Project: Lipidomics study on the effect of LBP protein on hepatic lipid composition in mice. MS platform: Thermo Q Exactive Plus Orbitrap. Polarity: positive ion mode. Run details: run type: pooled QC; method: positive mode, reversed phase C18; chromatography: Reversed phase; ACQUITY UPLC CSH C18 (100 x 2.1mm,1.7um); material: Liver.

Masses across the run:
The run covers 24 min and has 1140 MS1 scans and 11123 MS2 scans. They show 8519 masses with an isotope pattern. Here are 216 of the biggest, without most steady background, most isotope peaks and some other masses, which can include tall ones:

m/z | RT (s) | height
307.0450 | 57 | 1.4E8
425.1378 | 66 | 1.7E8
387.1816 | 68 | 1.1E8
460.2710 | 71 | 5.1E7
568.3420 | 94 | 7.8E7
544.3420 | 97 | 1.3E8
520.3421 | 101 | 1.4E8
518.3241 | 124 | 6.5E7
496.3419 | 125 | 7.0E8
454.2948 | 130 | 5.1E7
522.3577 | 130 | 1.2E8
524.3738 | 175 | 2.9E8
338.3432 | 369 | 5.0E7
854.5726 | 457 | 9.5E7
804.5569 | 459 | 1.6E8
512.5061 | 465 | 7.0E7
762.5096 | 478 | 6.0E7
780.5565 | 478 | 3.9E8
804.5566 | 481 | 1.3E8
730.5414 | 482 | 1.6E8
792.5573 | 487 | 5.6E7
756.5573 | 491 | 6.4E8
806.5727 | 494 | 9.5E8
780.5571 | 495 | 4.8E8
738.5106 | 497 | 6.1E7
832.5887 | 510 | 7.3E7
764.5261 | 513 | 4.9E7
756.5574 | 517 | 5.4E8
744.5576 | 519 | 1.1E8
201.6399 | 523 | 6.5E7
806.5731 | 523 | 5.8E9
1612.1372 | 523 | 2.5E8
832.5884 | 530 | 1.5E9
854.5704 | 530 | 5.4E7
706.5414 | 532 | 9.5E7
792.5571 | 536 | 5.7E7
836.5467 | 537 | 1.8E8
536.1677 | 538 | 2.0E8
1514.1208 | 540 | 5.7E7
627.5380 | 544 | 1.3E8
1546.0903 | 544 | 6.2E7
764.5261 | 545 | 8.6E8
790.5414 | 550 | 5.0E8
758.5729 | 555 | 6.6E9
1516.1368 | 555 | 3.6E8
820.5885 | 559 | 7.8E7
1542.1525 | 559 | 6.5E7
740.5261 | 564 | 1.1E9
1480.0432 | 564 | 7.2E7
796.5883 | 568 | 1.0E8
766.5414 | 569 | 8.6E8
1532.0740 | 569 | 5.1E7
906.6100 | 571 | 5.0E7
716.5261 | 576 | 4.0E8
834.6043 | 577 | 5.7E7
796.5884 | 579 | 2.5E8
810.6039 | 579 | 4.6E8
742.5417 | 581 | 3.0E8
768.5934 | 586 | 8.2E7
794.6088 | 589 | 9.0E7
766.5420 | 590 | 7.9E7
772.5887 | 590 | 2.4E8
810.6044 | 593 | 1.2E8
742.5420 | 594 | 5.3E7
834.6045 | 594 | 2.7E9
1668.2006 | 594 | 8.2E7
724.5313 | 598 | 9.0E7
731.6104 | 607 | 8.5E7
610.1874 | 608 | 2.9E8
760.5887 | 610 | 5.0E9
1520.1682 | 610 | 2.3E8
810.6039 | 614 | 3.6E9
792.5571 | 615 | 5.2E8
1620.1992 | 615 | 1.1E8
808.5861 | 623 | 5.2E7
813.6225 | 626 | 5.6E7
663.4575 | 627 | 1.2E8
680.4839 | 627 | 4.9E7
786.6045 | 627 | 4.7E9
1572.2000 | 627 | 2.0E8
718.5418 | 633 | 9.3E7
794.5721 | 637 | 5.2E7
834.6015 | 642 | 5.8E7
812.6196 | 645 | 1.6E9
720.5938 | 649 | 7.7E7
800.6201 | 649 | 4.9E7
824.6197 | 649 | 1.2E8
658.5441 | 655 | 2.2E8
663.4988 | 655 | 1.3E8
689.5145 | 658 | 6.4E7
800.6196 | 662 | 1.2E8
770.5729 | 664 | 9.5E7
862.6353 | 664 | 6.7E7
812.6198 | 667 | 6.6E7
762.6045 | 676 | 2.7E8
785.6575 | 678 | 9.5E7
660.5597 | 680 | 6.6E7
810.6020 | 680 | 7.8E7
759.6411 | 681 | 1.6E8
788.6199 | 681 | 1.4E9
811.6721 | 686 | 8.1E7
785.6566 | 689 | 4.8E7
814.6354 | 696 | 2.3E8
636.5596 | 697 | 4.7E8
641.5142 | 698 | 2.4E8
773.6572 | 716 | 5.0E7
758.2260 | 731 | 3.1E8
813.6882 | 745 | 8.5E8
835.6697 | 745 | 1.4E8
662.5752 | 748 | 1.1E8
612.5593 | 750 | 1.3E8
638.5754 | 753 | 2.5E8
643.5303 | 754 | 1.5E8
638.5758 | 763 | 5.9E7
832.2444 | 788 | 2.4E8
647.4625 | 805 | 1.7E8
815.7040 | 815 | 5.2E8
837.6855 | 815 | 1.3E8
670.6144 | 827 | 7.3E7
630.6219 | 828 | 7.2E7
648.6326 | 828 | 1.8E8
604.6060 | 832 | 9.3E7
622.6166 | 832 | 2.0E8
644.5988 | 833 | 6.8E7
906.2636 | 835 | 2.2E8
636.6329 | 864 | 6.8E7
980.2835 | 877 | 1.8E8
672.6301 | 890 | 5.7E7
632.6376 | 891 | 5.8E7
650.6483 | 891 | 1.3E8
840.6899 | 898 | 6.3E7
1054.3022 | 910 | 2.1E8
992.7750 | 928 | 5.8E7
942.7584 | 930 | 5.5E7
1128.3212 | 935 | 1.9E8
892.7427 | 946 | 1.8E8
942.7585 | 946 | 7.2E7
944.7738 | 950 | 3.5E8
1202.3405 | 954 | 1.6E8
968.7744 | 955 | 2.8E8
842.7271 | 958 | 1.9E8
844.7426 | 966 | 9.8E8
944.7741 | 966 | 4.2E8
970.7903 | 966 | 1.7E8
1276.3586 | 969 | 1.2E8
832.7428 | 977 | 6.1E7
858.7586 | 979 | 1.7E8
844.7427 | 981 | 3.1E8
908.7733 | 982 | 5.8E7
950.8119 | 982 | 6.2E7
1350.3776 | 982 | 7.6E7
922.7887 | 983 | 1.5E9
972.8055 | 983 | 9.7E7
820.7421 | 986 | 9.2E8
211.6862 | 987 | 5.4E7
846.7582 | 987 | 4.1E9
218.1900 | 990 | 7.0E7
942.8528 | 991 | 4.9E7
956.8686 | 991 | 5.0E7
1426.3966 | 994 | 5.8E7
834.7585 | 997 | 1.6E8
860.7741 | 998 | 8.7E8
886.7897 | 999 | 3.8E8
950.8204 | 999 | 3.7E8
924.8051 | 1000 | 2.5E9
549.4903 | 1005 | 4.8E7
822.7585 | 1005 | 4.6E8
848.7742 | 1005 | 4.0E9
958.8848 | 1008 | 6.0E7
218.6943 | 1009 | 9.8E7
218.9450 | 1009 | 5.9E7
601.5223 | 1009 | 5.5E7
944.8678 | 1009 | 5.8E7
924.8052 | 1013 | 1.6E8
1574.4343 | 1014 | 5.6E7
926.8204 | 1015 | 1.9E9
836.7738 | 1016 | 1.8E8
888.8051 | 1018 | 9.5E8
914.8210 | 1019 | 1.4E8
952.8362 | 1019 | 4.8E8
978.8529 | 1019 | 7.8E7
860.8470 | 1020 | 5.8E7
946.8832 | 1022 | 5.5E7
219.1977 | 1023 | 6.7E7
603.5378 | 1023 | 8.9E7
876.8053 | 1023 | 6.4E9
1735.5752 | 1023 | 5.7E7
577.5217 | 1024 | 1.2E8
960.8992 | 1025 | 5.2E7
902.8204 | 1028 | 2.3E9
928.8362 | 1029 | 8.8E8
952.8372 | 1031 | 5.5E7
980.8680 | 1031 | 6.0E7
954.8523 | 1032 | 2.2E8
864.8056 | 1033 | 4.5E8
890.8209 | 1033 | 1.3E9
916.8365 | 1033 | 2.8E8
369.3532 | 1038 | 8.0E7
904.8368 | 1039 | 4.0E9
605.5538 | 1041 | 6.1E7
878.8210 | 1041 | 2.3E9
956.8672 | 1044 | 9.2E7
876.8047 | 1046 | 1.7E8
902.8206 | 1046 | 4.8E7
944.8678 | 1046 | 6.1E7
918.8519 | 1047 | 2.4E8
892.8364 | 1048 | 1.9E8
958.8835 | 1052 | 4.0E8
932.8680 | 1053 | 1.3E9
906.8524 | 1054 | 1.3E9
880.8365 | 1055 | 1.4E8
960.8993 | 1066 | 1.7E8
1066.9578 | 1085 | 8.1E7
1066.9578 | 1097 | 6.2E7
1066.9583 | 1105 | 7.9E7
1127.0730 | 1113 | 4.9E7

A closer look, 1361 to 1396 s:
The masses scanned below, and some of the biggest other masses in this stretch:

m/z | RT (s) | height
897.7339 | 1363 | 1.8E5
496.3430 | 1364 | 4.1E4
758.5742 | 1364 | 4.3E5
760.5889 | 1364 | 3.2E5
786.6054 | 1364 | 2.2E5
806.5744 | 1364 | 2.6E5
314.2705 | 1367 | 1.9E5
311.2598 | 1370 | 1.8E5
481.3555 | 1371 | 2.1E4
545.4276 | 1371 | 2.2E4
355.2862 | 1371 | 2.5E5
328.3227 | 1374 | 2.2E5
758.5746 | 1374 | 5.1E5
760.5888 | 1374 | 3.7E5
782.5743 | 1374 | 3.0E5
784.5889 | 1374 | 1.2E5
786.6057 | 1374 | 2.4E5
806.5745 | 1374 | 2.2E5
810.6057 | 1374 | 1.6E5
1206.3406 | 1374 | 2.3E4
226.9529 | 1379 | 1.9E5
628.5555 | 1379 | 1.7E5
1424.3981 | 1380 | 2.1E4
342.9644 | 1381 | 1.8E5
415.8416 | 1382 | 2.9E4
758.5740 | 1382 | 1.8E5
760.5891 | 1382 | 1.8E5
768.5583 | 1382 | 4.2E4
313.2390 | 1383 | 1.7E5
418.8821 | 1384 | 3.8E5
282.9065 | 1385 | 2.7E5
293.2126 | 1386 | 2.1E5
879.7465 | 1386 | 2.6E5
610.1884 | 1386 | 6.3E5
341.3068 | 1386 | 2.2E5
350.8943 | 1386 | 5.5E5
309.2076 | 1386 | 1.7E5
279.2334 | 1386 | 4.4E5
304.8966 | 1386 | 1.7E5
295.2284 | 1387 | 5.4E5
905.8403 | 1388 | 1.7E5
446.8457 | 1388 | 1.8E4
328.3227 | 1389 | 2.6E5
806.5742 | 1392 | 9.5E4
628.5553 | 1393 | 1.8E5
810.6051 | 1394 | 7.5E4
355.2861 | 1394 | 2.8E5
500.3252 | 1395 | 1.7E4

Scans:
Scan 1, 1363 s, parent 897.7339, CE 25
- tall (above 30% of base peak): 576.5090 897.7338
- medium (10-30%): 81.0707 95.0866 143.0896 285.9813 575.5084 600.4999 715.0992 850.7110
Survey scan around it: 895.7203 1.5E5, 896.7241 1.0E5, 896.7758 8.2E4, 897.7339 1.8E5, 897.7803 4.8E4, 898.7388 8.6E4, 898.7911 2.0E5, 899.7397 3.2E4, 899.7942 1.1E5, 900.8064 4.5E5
Ion formula probably C55H102KO6+.
Annotated peaks: 81.0707 = C6H9+; 95.0866 = C7H11+; 575.5084 = C37H67O4+; 576.5090 = C39H69K+•; 897.7338 = precursor

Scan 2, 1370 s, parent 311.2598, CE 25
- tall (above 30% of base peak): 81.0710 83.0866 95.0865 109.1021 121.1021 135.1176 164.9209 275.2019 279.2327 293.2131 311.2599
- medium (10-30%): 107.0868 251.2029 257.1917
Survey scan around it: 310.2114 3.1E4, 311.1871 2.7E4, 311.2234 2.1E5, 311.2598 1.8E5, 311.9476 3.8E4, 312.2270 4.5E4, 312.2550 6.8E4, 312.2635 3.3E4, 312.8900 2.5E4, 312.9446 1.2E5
Ion formula probably C19H35O3+. This spectrum alone may not be enough to confirm it. The spectrum may be mixed.
Annotated peaks: 81.0710 = C6H9+; 83.0866 = C6H11+; 95.0865 = C7H11+; 107.0868 = C8H11+; 109.1021 = C8H13+; 121.1021 = C9H13+ loss of C10H22O3; 135.1176 = C10H15+ loss of C9H20O3; 251.2029 = C16H27O2+ loss of C3H8O; 311.2599 = precursor

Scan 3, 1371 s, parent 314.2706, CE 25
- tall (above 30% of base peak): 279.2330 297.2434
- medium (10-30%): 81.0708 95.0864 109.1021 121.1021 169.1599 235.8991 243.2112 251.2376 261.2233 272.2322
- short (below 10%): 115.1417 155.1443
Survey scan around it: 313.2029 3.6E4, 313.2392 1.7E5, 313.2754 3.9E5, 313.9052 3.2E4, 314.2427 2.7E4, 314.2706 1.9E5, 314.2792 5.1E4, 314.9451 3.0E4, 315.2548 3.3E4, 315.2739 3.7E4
Low-mass fragments fit 169.1599 C11H21O+, 155.1443 C10H19O+, 109.1021 C8H13+, 95.0864 C7H11+, 81.0708 C6H9+.

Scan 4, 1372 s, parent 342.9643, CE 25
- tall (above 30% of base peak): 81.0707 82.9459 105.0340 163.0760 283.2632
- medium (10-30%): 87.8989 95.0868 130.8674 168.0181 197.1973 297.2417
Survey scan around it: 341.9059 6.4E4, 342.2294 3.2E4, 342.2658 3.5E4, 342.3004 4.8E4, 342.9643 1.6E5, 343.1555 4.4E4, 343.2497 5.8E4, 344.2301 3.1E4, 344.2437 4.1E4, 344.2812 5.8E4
Low-mass fragments fit 95.0868 C7H11+, 81.0707 C6H9+.

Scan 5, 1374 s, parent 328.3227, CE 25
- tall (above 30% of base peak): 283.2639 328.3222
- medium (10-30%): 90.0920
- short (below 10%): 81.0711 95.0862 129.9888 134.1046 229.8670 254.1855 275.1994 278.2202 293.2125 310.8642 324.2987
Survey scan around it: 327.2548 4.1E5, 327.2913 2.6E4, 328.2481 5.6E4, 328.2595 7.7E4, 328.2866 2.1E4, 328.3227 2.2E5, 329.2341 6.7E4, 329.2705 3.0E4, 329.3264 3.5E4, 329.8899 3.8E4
Ion formula probably C20H42NO2+. This spectrum alone may not be enough to confirm it. The spectrum may be mixed.

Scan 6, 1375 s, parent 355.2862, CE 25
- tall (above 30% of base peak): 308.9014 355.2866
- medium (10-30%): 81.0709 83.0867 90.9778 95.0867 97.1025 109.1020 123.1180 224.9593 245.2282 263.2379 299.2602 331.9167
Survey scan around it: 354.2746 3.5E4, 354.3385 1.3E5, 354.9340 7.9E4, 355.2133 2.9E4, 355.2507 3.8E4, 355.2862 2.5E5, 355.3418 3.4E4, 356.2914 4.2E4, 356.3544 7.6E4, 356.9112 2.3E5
Composition C21H39O4+; not identified further. Possibly formed in the source.
Annotated peaks: 81.0709 = C6H9+; 83.0867 = C6H11+; 95.0867 = C7H11+; 97.1025 = C7H13+; 109.1020 = C8H13+; 123.1180 = C9H15+; 245.2282 = C18H29+; 299.2602 = C18H35O3+ loss of C3H4O; 355.2866 = precursor

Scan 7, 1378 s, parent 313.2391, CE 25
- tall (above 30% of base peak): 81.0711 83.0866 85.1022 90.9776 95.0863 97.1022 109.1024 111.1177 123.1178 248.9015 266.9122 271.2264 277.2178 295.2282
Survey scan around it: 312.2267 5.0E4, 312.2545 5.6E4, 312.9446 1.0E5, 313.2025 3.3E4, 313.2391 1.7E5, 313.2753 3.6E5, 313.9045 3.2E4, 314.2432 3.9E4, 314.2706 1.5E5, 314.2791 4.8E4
Composition C18H33O4+; not identified further. This scan alone may not settle the call. The spectrum may be mixed.
Annotated peaks: 81.0711 = C6H9+; 83.0866 = C6H11+; 85.1022 = C6H13+; 95.0863 = C7H11+; 97.1022 = C7H13+; 109.1024 = C8H13+; 111.1177 = C8H15+; 123.1178 = C9H15+ loss of C9H18O4; 277.2178 = C18H29O2+ loss of 2 H2O; 295.2282 = C18H31O3+ loss of H2O

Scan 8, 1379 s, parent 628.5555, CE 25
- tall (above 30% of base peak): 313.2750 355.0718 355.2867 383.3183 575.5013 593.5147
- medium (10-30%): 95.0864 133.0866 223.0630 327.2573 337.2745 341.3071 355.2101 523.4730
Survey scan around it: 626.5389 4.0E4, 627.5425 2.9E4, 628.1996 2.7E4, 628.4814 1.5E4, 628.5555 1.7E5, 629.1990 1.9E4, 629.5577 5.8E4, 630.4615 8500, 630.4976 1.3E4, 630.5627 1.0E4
Ion formula probably C37H74NO6+.

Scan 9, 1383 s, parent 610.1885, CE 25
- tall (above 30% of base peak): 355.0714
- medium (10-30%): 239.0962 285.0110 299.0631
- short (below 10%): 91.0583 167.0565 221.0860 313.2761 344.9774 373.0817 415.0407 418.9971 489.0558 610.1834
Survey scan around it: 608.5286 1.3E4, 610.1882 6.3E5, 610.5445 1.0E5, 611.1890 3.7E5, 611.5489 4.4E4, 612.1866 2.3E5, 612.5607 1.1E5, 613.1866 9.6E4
Reads as siloxane background ion.

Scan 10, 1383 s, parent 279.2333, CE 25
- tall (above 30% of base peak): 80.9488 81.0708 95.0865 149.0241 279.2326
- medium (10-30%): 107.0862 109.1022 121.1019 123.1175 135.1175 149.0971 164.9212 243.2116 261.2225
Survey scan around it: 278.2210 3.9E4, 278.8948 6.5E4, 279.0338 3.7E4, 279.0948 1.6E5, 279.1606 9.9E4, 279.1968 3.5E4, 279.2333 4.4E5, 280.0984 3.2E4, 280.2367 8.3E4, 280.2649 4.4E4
Composition C18H31O2+; not identified further. Likely class: Fatty Acyls. The spectrum may be mixed.
Annotated peaks: 81.0708 = C6H9+ loss of C12H22O2; 95.0865 = C7H11+ loss of C11H20O2; 107.0862 = C8H11+ loss of C10H20O2; 109.1022 = C8H13+ loss of C10H18O2; 121.1019 = C9H13+ loss of C9H18O2; 123.1175 = C9H15+ loss of C9H16O2; 135.1175 = C10H15+ loss of C8H16O2; 149.0971 = C10H13O+ loss of C8H18O; 261.2225 = C18H29O+ loss of H2O; 279.2326 = precursor

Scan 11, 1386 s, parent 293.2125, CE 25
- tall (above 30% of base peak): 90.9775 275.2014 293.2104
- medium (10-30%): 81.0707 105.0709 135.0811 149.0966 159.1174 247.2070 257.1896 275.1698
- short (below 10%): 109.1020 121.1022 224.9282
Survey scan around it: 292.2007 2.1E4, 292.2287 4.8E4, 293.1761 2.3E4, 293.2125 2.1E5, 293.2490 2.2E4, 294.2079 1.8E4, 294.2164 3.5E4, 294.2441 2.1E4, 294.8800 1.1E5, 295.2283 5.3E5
Losses from the precursor: CH2O2 to 247.2070. Low-mass fragments fit 121.1022 C9H13+, 109.1020 C8H13+, 105.0709 C8H9+, 81.0707 C6H9+.

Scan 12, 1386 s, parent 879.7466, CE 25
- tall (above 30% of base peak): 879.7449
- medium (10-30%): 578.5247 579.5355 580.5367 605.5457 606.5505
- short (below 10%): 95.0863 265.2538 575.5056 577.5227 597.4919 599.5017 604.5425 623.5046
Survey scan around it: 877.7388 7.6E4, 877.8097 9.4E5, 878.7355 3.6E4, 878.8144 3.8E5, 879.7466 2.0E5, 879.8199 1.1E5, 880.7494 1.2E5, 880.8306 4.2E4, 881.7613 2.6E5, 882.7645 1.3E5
Composition C55H100NaO6+; not identified further. This scan alone may not settle the call.

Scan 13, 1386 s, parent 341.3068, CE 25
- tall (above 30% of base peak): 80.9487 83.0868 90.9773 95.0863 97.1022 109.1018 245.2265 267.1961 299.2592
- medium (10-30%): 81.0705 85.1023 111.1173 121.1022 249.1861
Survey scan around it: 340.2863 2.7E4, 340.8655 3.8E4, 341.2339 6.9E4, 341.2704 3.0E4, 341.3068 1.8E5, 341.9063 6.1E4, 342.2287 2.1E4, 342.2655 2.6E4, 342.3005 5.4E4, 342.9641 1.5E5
Low-mass fragments fit 121.1022 C9H13+, 111.1173 C8H15+, 109.1018 C8H13+, 97.1022 C7H13+, 95.0863 C7H11+, 85.1023 C6H13+, 83.0868 C6H11+, 81.0705 C6H9+. The spectrum may be mixed.

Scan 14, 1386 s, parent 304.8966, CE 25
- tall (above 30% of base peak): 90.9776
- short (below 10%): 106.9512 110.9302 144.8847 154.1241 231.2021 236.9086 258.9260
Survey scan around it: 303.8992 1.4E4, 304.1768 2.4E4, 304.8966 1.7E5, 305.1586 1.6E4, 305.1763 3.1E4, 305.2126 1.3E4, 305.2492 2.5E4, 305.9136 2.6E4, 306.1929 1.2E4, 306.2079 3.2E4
Reads as inorganic or metal-containing ion. This scan alone may not settle the call.

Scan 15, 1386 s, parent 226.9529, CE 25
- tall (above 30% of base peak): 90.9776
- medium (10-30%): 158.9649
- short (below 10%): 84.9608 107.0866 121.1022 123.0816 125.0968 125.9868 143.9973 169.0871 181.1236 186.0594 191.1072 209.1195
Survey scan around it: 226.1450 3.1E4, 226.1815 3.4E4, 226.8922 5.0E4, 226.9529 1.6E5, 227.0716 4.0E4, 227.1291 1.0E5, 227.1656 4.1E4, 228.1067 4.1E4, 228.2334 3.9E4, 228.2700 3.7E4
Reads as salt cluster ion. The spectrum may be mixed.

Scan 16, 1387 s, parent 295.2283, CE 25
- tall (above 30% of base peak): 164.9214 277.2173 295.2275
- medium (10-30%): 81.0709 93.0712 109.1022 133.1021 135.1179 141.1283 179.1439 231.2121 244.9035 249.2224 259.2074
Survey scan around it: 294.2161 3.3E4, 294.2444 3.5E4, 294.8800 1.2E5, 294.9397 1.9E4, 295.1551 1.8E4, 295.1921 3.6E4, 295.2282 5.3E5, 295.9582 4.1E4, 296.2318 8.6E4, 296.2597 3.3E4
Losses from the precursor: 2 H2O to 259.2074, CH2O2 + H2O to 231.2121. Low-mass fragments fit 141.1283 C9H17O+, 135.1179 C10H15+, 133.1021 C10H13+, 109.1022 C8H13+, 93.0712 C7H9+, 81.0709 C6H9+.

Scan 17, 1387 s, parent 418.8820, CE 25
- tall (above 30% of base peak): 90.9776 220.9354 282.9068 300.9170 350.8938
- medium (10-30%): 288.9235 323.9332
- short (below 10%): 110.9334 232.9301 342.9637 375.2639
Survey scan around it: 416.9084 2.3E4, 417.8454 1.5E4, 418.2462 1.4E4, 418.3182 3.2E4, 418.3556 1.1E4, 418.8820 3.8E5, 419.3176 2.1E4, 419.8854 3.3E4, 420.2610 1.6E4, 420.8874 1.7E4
Reads as inorganic or metal-containing ion.

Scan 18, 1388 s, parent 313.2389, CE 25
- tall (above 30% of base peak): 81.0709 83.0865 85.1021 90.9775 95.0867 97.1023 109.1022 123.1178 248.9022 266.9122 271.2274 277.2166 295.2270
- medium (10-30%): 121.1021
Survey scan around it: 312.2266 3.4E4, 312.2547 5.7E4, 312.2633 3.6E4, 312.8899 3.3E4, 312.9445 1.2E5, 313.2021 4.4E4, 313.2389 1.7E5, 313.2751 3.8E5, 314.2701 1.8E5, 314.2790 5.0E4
Composition C18H33O4+; not identified further. This scan alone may not settle the call. The spectrum may be mixed.
Annotated peaks: 81.0709 = C6H9+; 83.0865 = C6H11+; 85.1021 = C6H13+; 95.0867 = C7H11+; 97.1023 = C7H13+; 109.1022 = C8H13+; 121.1021 = C9H13+ loss of C9H20O4; 123.1178 = C9H15+ loss of C9H18O4

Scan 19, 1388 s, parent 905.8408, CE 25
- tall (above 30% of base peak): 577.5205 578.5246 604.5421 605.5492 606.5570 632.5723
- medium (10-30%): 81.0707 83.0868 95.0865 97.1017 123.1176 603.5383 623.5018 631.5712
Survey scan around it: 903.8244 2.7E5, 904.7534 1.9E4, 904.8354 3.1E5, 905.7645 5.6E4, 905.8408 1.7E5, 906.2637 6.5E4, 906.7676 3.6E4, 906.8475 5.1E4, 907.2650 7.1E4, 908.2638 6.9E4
Composition C57H110NO6+; not identified further. The selected precursor is its M+1 isotope peak.

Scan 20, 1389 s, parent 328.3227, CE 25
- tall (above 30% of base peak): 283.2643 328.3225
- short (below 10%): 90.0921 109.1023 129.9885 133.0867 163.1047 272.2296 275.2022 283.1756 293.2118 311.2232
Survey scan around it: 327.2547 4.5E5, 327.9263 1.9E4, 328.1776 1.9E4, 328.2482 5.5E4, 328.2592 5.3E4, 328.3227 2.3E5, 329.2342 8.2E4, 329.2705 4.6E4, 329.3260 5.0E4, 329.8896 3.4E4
Ion formula probably C20H42NO2+. This spectrum alone may not be enough to confirm it.

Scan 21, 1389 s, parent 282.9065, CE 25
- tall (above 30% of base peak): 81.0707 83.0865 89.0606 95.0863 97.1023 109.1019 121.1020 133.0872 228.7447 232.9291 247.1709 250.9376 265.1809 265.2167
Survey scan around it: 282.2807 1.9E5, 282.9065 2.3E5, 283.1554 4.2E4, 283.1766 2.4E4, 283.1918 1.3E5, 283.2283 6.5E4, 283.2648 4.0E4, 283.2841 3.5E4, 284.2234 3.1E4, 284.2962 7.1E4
Low-mass fragments fit 81.0707 C6H9+. The spectrum may be mixed.

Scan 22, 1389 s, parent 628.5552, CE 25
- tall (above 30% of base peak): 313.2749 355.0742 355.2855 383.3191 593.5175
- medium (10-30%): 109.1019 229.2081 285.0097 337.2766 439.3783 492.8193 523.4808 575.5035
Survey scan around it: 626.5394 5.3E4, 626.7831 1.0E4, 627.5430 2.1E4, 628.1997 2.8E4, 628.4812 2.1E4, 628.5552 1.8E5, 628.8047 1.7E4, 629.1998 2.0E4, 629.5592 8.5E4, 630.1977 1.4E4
Ion formula probably C37H74NO6+.

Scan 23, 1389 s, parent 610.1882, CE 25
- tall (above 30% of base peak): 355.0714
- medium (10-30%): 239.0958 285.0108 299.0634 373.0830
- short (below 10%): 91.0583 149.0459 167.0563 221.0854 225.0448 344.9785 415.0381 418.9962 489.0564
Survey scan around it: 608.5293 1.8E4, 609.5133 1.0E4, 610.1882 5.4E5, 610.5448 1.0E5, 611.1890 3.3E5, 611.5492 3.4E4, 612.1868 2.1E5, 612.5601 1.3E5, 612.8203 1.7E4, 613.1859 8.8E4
Reads as siloxane background ion.

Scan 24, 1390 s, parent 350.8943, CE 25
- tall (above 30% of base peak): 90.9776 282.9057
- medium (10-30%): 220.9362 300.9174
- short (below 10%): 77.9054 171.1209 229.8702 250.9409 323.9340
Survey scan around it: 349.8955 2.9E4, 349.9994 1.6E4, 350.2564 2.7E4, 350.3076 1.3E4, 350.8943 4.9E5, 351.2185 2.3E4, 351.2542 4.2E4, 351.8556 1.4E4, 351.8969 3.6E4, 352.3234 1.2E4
Reads as inorganic or metal-containing ion.

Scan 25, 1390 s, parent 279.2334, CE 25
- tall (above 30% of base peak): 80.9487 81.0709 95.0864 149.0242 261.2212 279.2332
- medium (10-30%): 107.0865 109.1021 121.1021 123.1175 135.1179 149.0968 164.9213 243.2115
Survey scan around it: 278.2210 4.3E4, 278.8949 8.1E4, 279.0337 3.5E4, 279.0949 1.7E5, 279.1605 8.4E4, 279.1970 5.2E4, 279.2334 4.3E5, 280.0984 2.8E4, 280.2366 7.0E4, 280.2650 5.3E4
Composition C18H31O2+; not identified further. Likely class: Fatty Acyls. The spectrum may be mixed.
Annotated peaks: 81.0709 = C6H9+ loss of C12H22O2; 95.0864 = C7H11+ loss of C11H20O2; 107.0865 = C8H11+ loss of C10H20O2; 109.1021 = C8H13+ loss of C10H18O2; 121.1021 = C9H13+ loss of C9H18O2; 123.1175 = C9H15+ loss of C9H16O2; 135.1179 = C10H15+ loss of C8H16O2; 149.0968 = C10H13O+ loss of C8H18O; 279.2332 = precursor

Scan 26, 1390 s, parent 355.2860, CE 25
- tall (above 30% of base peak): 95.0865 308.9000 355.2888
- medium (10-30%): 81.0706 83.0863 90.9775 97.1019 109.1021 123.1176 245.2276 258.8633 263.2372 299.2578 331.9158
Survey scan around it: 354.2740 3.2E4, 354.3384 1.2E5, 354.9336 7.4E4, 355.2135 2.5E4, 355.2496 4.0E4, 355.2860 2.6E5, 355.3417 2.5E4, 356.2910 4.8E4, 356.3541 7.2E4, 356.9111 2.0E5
Composition C21H39O4+; not identified further. Possibly formed in the source.
Annotated peaks: 81.0706 = C6H9+; 83.0863 = C6H11+; 95.0865 = C7H11+; 97.1019 = C7H13+; 109.1021 = C8H13+; 123.1176 = C9H15+; 245.2276 = C18H29+; 355.2888 = precursor

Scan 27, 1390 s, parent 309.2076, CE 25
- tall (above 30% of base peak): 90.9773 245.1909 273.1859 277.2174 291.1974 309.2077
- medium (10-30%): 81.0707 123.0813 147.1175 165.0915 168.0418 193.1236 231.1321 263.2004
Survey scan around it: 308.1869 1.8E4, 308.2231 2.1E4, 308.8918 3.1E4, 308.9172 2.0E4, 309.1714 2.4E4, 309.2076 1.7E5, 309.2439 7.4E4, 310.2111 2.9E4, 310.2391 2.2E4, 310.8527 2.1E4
Composition C18H29O4+; not identified further.

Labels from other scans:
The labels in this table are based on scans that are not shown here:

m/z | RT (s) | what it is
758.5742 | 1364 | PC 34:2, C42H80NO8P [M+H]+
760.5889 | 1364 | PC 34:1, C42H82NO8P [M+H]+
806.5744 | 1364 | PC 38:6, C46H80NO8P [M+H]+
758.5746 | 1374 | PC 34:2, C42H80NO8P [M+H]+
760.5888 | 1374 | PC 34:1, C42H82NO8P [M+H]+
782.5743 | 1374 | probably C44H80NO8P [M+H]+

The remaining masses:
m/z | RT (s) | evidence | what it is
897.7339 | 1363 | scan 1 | tentatively C55H102KO6+
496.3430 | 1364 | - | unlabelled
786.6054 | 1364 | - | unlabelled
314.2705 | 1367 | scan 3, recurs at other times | unlabelled (perhaps background, or a peak's tail)
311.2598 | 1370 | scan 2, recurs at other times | tentatively C19H35O3+ (the spectrum may be mixed) (perhaps background, or a peak's tail)
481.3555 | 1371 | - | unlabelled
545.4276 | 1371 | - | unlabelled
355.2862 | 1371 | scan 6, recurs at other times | C21H39O4+ (perhaps background, or a peak's tail)
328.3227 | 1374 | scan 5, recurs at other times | tentatively C20H42NO2+ (the spectrum may be mixed) (perhaps background, or a peak's tail)
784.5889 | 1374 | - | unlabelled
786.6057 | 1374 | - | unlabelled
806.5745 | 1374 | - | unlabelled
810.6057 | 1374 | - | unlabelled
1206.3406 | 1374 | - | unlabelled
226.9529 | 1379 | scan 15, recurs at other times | probably a salt cluster ion (perhaps background, or a peak's tail)
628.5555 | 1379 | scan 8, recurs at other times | tentatively C37H74NO6+ (perhaps background, or a peak's tail)
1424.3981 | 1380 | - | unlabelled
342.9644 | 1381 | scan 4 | unlabelled
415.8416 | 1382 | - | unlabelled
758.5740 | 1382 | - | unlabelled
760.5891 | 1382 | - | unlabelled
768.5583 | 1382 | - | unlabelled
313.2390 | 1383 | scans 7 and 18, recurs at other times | probably C18H33O4+ (the spectrum may be mixed) (perhaps background, or a peak's tail)
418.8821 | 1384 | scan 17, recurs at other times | probably an inorganic or metal-containing ion (perhaps background, or a peak's tail)
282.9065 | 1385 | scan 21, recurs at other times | unlabelled (perhaps background, or a peak's tail)
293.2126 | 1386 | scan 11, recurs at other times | unlabelled (perhaps background, or a peak's tail)
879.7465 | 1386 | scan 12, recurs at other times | probably C55H100NaO6+ (perhaps background, or a peak's tail)
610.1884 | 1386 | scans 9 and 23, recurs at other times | probably a siloxane background ion (perhaps background, or a peak's tail)
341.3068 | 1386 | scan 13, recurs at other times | unlabelled (perhaps background, or a peak's tail)
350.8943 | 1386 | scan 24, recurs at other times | probably an inorganic or metal-containing ion (perhaps background, or a peak's tail)
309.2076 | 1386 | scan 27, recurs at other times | probably C18H29O4+ (perhaps background, or a peak's tail)
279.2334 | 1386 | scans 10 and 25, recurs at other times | C18H31O2+ (the spectrum may be mixed) (perhaps background, or a peak's tail)
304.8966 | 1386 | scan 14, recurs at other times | probably an inorganic or metal-containing ion (perhaps background, or a peak's tail)
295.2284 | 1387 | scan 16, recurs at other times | unlabelled (perhaps background, or a peak's tail)
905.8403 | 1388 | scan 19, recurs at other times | perhaps an isotope peak of C57H110NO6+ (perhaps background, or a peak's tail)
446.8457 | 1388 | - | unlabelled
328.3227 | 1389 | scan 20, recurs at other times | tentatively C20H42NO2+ (perhaps background, or a peak's tail)
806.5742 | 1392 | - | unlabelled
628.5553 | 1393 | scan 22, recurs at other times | tentatively C37H74NO6+ (perhaps background, or a peak's tail)
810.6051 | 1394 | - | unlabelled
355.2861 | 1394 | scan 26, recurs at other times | C21H39O4+ (perhaps background, or a peak's tail)
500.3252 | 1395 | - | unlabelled